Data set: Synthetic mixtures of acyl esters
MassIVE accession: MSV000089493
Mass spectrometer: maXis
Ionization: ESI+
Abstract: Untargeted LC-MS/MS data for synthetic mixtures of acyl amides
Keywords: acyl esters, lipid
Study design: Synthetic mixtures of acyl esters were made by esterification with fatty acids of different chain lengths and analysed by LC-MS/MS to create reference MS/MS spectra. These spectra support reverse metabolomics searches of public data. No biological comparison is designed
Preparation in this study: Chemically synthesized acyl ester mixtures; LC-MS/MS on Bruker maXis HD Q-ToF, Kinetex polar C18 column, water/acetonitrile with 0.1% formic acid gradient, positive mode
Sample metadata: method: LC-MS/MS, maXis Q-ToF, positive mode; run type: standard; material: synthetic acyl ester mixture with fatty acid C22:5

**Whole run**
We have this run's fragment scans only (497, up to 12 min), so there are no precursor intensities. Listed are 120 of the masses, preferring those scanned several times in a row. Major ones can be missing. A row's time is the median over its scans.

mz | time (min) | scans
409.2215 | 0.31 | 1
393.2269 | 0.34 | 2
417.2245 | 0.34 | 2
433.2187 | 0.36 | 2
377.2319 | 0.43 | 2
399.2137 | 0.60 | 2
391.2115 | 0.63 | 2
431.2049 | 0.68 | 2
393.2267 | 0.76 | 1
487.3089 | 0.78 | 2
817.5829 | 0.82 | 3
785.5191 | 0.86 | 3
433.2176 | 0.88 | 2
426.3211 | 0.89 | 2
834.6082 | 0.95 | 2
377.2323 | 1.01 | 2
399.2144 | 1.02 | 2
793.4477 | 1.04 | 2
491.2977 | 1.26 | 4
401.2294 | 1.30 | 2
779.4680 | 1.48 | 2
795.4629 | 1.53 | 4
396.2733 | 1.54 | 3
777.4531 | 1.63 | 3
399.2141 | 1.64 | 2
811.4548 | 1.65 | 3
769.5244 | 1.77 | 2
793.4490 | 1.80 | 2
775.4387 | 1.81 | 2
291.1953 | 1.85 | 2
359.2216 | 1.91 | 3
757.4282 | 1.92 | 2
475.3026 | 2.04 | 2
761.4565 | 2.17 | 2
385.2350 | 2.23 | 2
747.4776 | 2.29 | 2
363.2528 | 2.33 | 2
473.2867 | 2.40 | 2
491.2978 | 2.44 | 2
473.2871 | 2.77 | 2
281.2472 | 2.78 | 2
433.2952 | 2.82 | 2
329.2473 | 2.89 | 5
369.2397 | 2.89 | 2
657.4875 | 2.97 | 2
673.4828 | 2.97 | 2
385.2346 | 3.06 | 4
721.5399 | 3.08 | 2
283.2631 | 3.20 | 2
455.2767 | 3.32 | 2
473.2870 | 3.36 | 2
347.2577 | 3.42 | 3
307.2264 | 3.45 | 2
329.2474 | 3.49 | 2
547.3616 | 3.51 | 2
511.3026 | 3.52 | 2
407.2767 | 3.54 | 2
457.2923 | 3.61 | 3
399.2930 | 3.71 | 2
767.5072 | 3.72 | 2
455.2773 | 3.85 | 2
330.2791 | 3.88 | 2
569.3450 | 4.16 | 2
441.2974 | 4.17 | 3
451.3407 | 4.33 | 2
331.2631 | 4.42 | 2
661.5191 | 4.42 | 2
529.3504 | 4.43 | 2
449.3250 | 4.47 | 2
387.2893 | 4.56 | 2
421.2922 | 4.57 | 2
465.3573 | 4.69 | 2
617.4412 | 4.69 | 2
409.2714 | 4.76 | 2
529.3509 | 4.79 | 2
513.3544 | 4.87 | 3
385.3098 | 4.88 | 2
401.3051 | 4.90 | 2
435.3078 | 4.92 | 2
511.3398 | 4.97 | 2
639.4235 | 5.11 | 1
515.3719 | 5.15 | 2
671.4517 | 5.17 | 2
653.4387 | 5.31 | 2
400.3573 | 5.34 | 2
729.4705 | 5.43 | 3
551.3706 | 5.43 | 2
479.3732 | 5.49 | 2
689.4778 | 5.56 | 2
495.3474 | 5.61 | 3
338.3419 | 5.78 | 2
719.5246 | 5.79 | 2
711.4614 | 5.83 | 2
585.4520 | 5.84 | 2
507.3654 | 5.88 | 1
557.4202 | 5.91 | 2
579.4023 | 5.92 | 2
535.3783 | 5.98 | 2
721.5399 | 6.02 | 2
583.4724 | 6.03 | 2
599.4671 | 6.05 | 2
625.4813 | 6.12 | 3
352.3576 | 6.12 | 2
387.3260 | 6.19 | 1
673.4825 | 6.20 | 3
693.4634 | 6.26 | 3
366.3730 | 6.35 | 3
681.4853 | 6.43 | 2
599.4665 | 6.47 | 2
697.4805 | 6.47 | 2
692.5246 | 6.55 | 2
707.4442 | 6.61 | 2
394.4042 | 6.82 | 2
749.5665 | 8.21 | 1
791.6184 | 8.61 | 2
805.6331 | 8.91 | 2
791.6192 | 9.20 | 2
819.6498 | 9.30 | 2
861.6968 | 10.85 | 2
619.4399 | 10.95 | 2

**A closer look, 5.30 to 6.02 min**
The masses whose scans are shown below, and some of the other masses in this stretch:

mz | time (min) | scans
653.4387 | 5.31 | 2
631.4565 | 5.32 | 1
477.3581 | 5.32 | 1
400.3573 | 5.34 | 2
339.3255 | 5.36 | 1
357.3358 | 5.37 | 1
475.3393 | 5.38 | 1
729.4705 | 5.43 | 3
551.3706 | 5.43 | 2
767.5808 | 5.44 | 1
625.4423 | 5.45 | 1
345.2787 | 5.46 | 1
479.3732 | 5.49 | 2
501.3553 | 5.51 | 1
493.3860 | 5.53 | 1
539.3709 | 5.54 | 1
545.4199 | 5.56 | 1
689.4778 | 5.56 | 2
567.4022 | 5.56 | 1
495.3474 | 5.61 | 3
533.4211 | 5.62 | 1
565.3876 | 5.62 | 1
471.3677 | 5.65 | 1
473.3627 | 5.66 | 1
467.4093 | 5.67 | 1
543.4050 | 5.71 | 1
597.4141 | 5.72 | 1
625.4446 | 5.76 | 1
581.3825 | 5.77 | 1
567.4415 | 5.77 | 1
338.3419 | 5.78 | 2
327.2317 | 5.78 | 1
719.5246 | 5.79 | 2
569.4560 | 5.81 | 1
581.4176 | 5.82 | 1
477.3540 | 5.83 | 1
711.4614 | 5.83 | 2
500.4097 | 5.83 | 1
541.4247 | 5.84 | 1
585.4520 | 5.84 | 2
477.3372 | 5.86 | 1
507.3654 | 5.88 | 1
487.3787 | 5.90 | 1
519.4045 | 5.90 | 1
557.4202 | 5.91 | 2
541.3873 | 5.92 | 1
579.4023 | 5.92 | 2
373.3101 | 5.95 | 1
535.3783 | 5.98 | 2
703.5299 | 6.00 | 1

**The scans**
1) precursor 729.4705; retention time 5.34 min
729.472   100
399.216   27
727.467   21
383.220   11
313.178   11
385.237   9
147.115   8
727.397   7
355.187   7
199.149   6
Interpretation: No confident formula. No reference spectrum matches.

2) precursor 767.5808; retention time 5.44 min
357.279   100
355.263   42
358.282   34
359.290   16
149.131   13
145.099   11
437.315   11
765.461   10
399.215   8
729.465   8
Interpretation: Ion C48H79O7+, likely [M+H]+ of C48H78O7; structure open. Likely class: Steroids and steroid derivatives.
Fragment ions: 149.131: C11H17+ | 355.263: C24H35O2+ | 357.279: C24H37O2+ | 399.215: C24H31O5+

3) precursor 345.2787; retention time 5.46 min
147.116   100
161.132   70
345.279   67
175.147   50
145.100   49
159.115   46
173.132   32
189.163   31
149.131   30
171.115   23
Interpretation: Composition C23H37O2+; not identified further.
Fragment ions: 149.131: C11H17+ (loss of C12H20O2) | 175.147: C13H19+ (loss of C10H18O2) | 189.163: C14H21+ (loss of C9H16O2) | 345.279: precursor

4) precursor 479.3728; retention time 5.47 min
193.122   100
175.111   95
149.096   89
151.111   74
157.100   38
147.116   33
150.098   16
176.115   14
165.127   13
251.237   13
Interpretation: Ion formula probably C29H51O5+.
Fragment ions: 149.096: C10H13O+ | 151.111: C10H15O+ | 165.127: C11H17O+ | 175.111: C12H15O+ | 193.122: C12H17O2+ | 251.237: C17H31O+

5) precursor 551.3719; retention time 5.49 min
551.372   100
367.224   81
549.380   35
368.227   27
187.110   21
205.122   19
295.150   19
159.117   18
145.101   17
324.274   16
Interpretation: No confident formula. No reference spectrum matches.

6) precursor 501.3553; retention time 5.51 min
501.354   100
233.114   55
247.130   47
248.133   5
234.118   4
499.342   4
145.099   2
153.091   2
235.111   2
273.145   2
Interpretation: Ion formula probably C29H50NaO5+.
Fragment ions: 233.114: C12H18NaO3+ | 247.130: C13H20NaO3+ | 501.354: precursor

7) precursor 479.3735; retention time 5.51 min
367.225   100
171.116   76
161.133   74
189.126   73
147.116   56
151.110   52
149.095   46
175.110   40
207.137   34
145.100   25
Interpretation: Ion formula probably C29H51O5+.
Fragment ions: 149.095: C10H13O+ | 175.110: C12H15O+ | 189.126: C13H17O+ | 207.137: C13H19O2+

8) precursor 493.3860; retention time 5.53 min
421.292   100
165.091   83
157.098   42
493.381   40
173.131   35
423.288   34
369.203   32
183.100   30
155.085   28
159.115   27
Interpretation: Ion formula probably C30H53O5+. This scan alone may not settle the call.

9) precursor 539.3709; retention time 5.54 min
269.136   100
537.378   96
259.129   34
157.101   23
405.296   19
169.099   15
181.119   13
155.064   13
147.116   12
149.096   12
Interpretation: Ion formula probably C32H52NaO5+.
Fragment ions: 149.096: C10H13O+ | 181.119: C9H18NaO2+ | 259.129: C14H20NaO3+ | 269.136: C14H21O5+ | 405.296: C23H42NaO4+ (loss of C9H10O)

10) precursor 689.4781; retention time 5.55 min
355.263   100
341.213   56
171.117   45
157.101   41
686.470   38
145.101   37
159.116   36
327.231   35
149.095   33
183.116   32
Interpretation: Ion formula probably C44H65O6+.
Fragment ions: 149.095: C10H13O+ | 183.116: C14H15+ | 327.231: C22H31O2+ | 355.263: C24H35O2+

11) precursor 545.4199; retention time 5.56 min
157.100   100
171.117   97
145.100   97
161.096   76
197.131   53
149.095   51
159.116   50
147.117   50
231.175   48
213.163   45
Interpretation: Ion formula probably C34H57O5+.
Fragment ions: 149.095: C10H13O+ | 161.096: C11H13O+ | 197.131: C15H17+ | 213.163: C16H21+

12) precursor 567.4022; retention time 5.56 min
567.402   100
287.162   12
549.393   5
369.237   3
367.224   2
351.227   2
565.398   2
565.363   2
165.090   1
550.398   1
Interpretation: Ion formula probably C34H56NaO5+. Another ion of the same compound would help confirm this.
Fragment ions: 165.090: C10H13O2+ | 287.162: C18H23O3+ | 351.227: C22H32NaO2+ | 367.224: C22H32NaO3+ | 369.237: C22H34NaO3+ (loss of C12H22O2)

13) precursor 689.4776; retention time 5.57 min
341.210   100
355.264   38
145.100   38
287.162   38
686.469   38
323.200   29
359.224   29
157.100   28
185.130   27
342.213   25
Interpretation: Ion formula probably C44H65O6+.
Fragment ions: 287.162: C18H23O3+ | 323.200: C22H27O2+ | 341.210: C22H29O3+

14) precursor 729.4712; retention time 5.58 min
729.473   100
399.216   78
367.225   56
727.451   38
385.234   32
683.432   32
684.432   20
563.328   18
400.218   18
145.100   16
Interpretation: No confident formula. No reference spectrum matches.

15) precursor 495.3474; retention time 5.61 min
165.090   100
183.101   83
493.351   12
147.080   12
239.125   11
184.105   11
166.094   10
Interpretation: Ion formula probably C30H48NaO4+. Another ion of the same compound would help confirm this.
Fragment ions: 147.080: C10H11O+ | 165.090: C10H13O2+ | 183.101: C10H15O3+ | 239.125: C11H20NaO4+

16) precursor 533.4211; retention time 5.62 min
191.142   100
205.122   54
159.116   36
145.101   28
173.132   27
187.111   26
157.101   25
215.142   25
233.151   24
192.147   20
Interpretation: Ion formula probably C33H57O5+.
Fragment ions: 187.111: C13H15O+ | 191.142: C13H19O+ | 205.122: C13H17O2+ | 215.142: C15H19O+

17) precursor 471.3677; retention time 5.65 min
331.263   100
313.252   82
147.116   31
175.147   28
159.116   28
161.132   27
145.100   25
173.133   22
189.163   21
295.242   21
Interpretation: Ion formula probably C27H51O6+.
Fragment ions: 175.147: C13H19+ | 189.163: C14H21+

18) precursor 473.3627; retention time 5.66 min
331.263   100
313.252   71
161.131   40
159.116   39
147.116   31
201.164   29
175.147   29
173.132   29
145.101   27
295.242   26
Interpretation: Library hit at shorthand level: *OC(CCCCC)CC(=O)O with * = one 22:5 acyl chain | C30H48O4 | [M+H]+.
Fragment ions: 175.147: C13H19+ | 295.242: C22H31+ (loss of C8H18O4) | 313.252: C22H33O+ (loss of C8H16O3) | 331.263: C22H35O2+ (loss of C8H14O2)

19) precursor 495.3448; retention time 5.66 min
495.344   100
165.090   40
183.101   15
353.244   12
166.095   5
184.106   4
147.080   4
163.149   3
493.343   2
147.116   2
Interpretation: [M+Na]+ of C30H48O4; a weak lead is CCC=CCC=CCC=CCC=CCC=CCCCCCC(=O)OC(CCCCC)CC(=O)O or something close to it. Likely class: Fatty Acyls. Another ion of the same compound would help confirm this.
Fragment ions: 147.080: C10H11O+ | 165.090: C10H13O2+ | 183.101: C10H15O3+ | 495.344: precursor

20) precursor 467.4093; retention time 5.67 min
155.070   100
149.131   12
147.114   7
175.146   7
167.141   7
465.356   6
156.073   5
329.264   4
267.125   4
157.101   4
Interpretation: Ion formula probably C29H55O4+.
Fragment ions: 155.070: C8H11O3+

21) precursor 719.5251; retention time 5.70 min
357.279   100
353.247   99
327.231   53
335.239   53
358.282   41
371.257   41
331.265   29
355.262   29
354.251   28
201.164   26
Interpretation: Ion formula probably C46H71O6+.
Fragment ions: 201.164: C15H21+ | 327.231: C22H31O2+ | 353.247: C24H33O2+ | 355.262: C24H35O2+ | 357.279: C24H37O2+ | 371.257: C24H35O3+

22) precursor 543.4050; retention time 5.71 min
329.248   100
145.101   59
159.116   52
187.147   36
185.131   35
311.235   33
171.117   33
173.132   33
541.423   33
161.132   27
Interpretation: Ion formula probably C34H55O5+.
Fragment ions: 187.147: C14H19+ | 311.235: C22H31O+ | 329.248: C22H33O2+

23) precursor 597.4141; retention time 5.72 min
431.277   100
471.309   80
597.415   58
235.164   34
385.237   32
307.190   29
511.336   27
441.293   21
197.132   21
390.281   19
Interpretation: Ion formula probably C37H57O6+.
Fragment ions: 197.132: C15H17+ | 307.190: C18H27O4+ | 385.237: C24H33O4+ | 431.277: C26H39O5+ (loss of C11H18O) | 471.309: C29H43O5+ (loss of C8H14O) | 597.415: precursor

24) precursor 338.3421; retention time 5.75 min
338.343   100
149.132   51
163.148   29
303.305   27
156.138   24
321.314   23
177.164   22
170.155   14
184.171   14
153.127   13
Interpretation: Precursor loses NH3 to 321.314, H2O + NH3 to 303.305. Candidate ion formulas, none certain: C22H44NO+, score 0.92. If right, neutral C22H43NO, [M+H]+. Under C22H44NO+: assigned product ions: 321.314 C22H41O+, 303.305 C22H39+, 177.164 C13H21+, 163.148 C12H19+, 156.138 C9H18NO+, 153.127 C10H17O+, 149.132 C11H17+. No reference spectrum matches.

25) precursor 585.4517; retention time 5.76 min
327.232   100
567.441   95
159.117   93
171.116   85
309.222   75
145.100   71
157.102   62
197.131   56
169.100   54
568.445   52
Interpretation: Composition C37H61O5+; not identified further.
Fragment ions: 197.131: C15H17+ | 327.232: C22H31O2+ | 567.441: C37H59O4+ (loss of H2O) | 568.445: C37H60O4+•

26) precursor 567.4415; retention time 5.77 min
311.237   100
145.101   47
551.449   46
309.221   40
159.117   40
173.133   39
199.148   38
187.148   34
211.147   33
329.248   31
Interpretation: Ion formula probably C37H59O4+.
Fragment ions: 187.148: C14H19+ | 199.148: C15H19+ | 211.147: C16H19+ | 309.221: C22H29O+ | 311.237: C22H31O+ | 329.248: C22H33O2+

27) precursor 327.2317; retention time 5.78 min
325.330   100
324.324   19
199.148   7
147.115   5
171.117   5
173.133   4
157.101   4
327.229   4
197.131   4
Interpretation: Ion formula probably C22H31O2+. Some main peaks are unassigned, so the spectrum may be mixed.

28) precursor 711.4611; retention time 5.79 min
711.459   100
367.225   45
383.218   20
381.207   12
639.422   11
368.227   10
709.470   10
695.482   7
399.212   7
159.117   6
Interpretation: No confident formula. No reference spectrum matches.

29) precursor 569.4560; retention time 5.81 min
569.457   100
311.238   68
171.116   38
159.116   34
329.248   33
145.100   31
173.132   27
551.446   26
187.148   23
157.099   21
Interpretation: Composition C37H61O4+; not identified further. Likely class: Fatty Acyls.
Fragment ions: 187.148: C14H19+ | 551.446: C37H59O3+ (loss of H2O) | 569.457: precursor

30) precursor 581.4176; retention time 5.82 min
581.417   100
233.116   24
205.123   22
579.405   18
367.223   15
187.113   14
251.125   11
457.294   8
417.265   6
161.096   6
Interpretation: No confident formula. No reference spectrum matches.

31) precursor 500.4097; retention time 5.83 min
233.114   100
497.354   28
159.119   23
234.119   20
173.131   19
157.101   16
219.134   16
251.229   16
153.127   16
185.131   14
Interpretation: By mass alone: 153.127 C10H17O+. No confident formula. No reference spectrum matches.

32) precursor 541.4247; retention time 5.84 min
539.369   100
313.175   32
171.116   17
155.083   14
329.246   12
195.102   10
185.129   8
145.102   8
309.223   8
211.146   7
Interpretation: No confident formula. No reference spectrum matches.

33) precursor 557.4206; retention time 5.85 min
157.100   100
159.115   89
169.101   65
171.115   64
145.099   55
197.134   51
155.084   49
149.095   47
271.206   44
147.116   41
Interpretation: Ion formula probably C35H57O5+.
Fragment ions: 149.095: C10H13O+ | 155.084: C12H11+ | 271.206: C19H27O+

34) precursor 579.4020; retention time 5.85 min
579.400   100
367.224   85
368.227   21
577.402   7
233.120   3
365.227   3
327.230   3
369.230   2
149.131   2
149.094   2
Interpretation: Ion formula probably C35H56NaO5+. Another ion of the same compound would help confirm this.

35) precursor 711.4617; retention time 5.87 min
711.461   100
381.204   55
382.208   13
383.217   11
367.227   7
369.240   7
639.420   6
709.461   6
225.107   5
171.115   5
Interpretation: No confident formula. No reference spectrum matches.

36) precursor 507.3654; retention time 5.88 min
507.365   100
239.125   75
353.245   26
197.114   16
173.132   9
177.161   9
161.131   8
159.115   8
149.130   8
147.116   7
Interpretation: No confident formula. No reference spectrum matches.

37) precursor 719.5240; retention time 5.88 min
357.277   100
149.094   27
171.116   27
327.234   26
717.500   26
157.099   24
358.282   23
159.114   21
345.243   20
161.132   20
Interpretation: Ion formula probably C46H71O6+. This scan alone may not settle the call.

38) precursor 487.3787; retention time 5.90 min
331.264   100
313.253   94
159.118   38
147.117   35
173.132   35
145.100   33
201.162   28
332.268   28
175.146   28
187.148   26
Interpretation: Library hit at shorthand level: *OC(CCCCCC)CC(=O)O with * = one 22:5 acyl chain | C31H50O4 | [M+H]+. Double-bond position and branching are not determined.
Fragment ions: 187.148: C14H19+ | 201.162: C15H21+ | 313.253: C22H33O+ (loss of C9H18O3)

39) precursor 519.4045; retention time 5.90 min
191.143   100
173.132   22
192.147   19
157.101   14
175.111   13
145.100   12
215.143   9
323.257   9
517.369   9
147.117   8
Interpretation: Ion C32H55O5+, likely [M+H]+ of C32H54O5; structure open.
Fragment ions: 175.111: C12H15O+ | 191.143: C13H19O+ | 323.257: C20H35O3+ (loss of C12H20O2)

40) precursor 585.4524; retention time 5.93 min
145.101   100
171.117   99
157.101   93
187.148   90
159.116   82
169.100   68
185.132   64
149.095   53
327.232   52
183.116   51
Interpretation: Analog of *OCCCCCCCCCCCCCCC(=O)O with * = one 22:6 acyl chain; mass difference +15.9949, +O. So [M+H]+ of C37H60O5. Likely change: an extra oxygen (hydroxylated or oxidized form). Treat the relationship as a lead only.
Fragment ions: 149.095: C10H13O+ | 183.116: C14H15+ | 187.148: C14H19+ | 327.232: C22H31O2+

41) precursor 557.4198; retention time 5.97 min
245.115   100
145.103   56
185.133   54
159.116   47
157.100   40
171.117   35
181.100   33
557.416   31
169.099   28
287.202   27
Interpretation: Composition C35H57O5+; not identified further.

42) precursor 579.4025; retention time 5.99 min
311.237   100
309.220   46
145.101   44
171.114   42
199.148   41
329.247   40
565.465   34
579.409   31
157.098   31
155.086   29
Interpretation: Ion formula probably C35H56NaO5+. Another ion of the same compound would help confirm this.
Fragment ions: 155.086: C12H11+ | 199.148: C15H19+ | 309.220: C22H29O+ | 311.237: C22H31O+ | 329.247: C22H33O2+

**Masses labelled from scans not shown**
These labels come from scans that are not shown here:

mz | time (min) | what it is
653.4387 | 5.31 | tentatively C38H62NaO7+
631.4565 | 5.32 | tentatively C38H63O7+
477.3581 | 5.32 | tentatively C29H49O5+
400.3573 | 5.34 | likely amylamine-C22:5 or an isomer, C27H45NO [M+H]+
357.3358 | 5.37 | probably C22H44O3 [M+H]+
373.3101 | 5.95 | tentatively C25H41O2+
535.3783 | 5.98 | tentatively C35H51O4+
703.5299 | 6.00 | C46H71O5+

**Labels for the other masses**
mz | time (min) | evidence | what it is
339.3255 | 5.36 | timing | probably [M+H-H2O]+ of the molecule that gives 357.3358 (C22H44O3)
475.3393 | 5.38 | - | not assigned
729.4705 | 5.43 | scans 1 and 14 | not assigned
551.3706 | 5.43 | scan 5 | not assigned
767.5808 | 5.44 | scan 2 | probably C48H78O7 [M+H]+
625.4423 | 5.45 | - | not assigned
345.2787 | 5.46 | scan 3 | C23H37O2+
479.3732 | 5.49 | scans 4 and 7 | tentatively C29H51O5+
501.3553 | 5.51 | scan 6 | tentatively C29H50NaO5+
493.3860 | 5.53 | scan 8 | tentatively C30H53O5+
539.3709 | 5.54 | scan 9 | tentatively C32H52NaO5+
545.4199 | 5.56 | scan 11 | tentatively C34H57O5+
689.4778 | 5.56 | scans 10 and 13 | tentatively C44H65O6+
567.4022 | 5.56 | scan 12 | tentatively C34H56NaO5+
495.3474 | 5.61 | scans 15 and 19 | tentatively CCC=CCC=CCC=CCC=CCC=CCCCCCC(=O)OC(CCCCC)CC(=O)O or an isomer, C30H48O4 [M+Na]+
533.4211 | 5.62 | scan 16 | tentatively C33H57O5+
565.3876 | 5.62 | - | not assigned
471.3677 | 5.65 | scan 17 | tentatively C27H51O6+
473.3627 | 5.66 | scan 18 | probably C30H48O4 [M+H]+
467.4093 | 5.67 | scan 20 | tentatively C29H55O4+
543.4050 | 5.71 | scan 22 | tentatively C34H55O5+
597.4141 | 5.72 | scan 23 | tentatively C37H57O6+
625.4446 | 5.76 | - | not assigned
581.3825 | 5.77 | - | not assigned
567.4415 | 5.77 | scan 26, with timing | probably [M+H-H2O]+ of the molecule that gives 585.4520 (C37H60O5)
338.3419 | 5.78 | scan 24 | not assigned
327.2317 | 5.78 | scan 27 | tentatively C22H31O2+ (the spectrum may be mixed)
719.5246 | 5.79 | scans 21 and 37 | tentatively C46H71O6+
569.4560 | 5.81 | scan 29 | C37H61O4+
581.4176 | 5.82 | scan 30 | not assigned
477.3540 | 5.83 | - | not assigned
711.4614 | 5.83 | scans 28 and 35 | not assigned
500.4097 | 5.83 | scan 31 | not assigned
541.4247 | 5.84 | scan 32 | not assigned
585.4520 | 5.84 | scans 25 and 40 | probably C37H60O5 [M+H]+
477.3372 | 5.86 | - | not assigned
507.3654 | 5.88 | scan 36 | not assigned
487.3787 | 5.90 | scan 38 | probably C31H50O4 [M+H]+
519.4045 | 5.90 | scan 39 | probably C32H54O5 [M+H]+
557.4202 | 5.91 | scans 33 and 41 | tentatively C35H57O5+
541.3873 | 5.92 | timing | probably [M+Na]+ of the molecule that gives 519.4045 (C32H54O5)
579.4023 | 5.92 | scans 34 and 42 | tentatively C35H56NaO5+

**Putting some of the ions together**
- At 5.37 min, 2 masses probably come from one molecule, C22H44O3: 357.3358 [M+H]+ and 339.3255 [M+H-H2O]+.
- At 5.84 min, 2 masses probably come from one molecule, C37H60O5: 585.4520 [M+H]+ and 567.4415 [M+H-H2O]+.
- At 5.90 min, 2 masses probably come from one molecule, C32H54O5: 519.4045 [M+H]+ and 541.3873 [M+Na]+.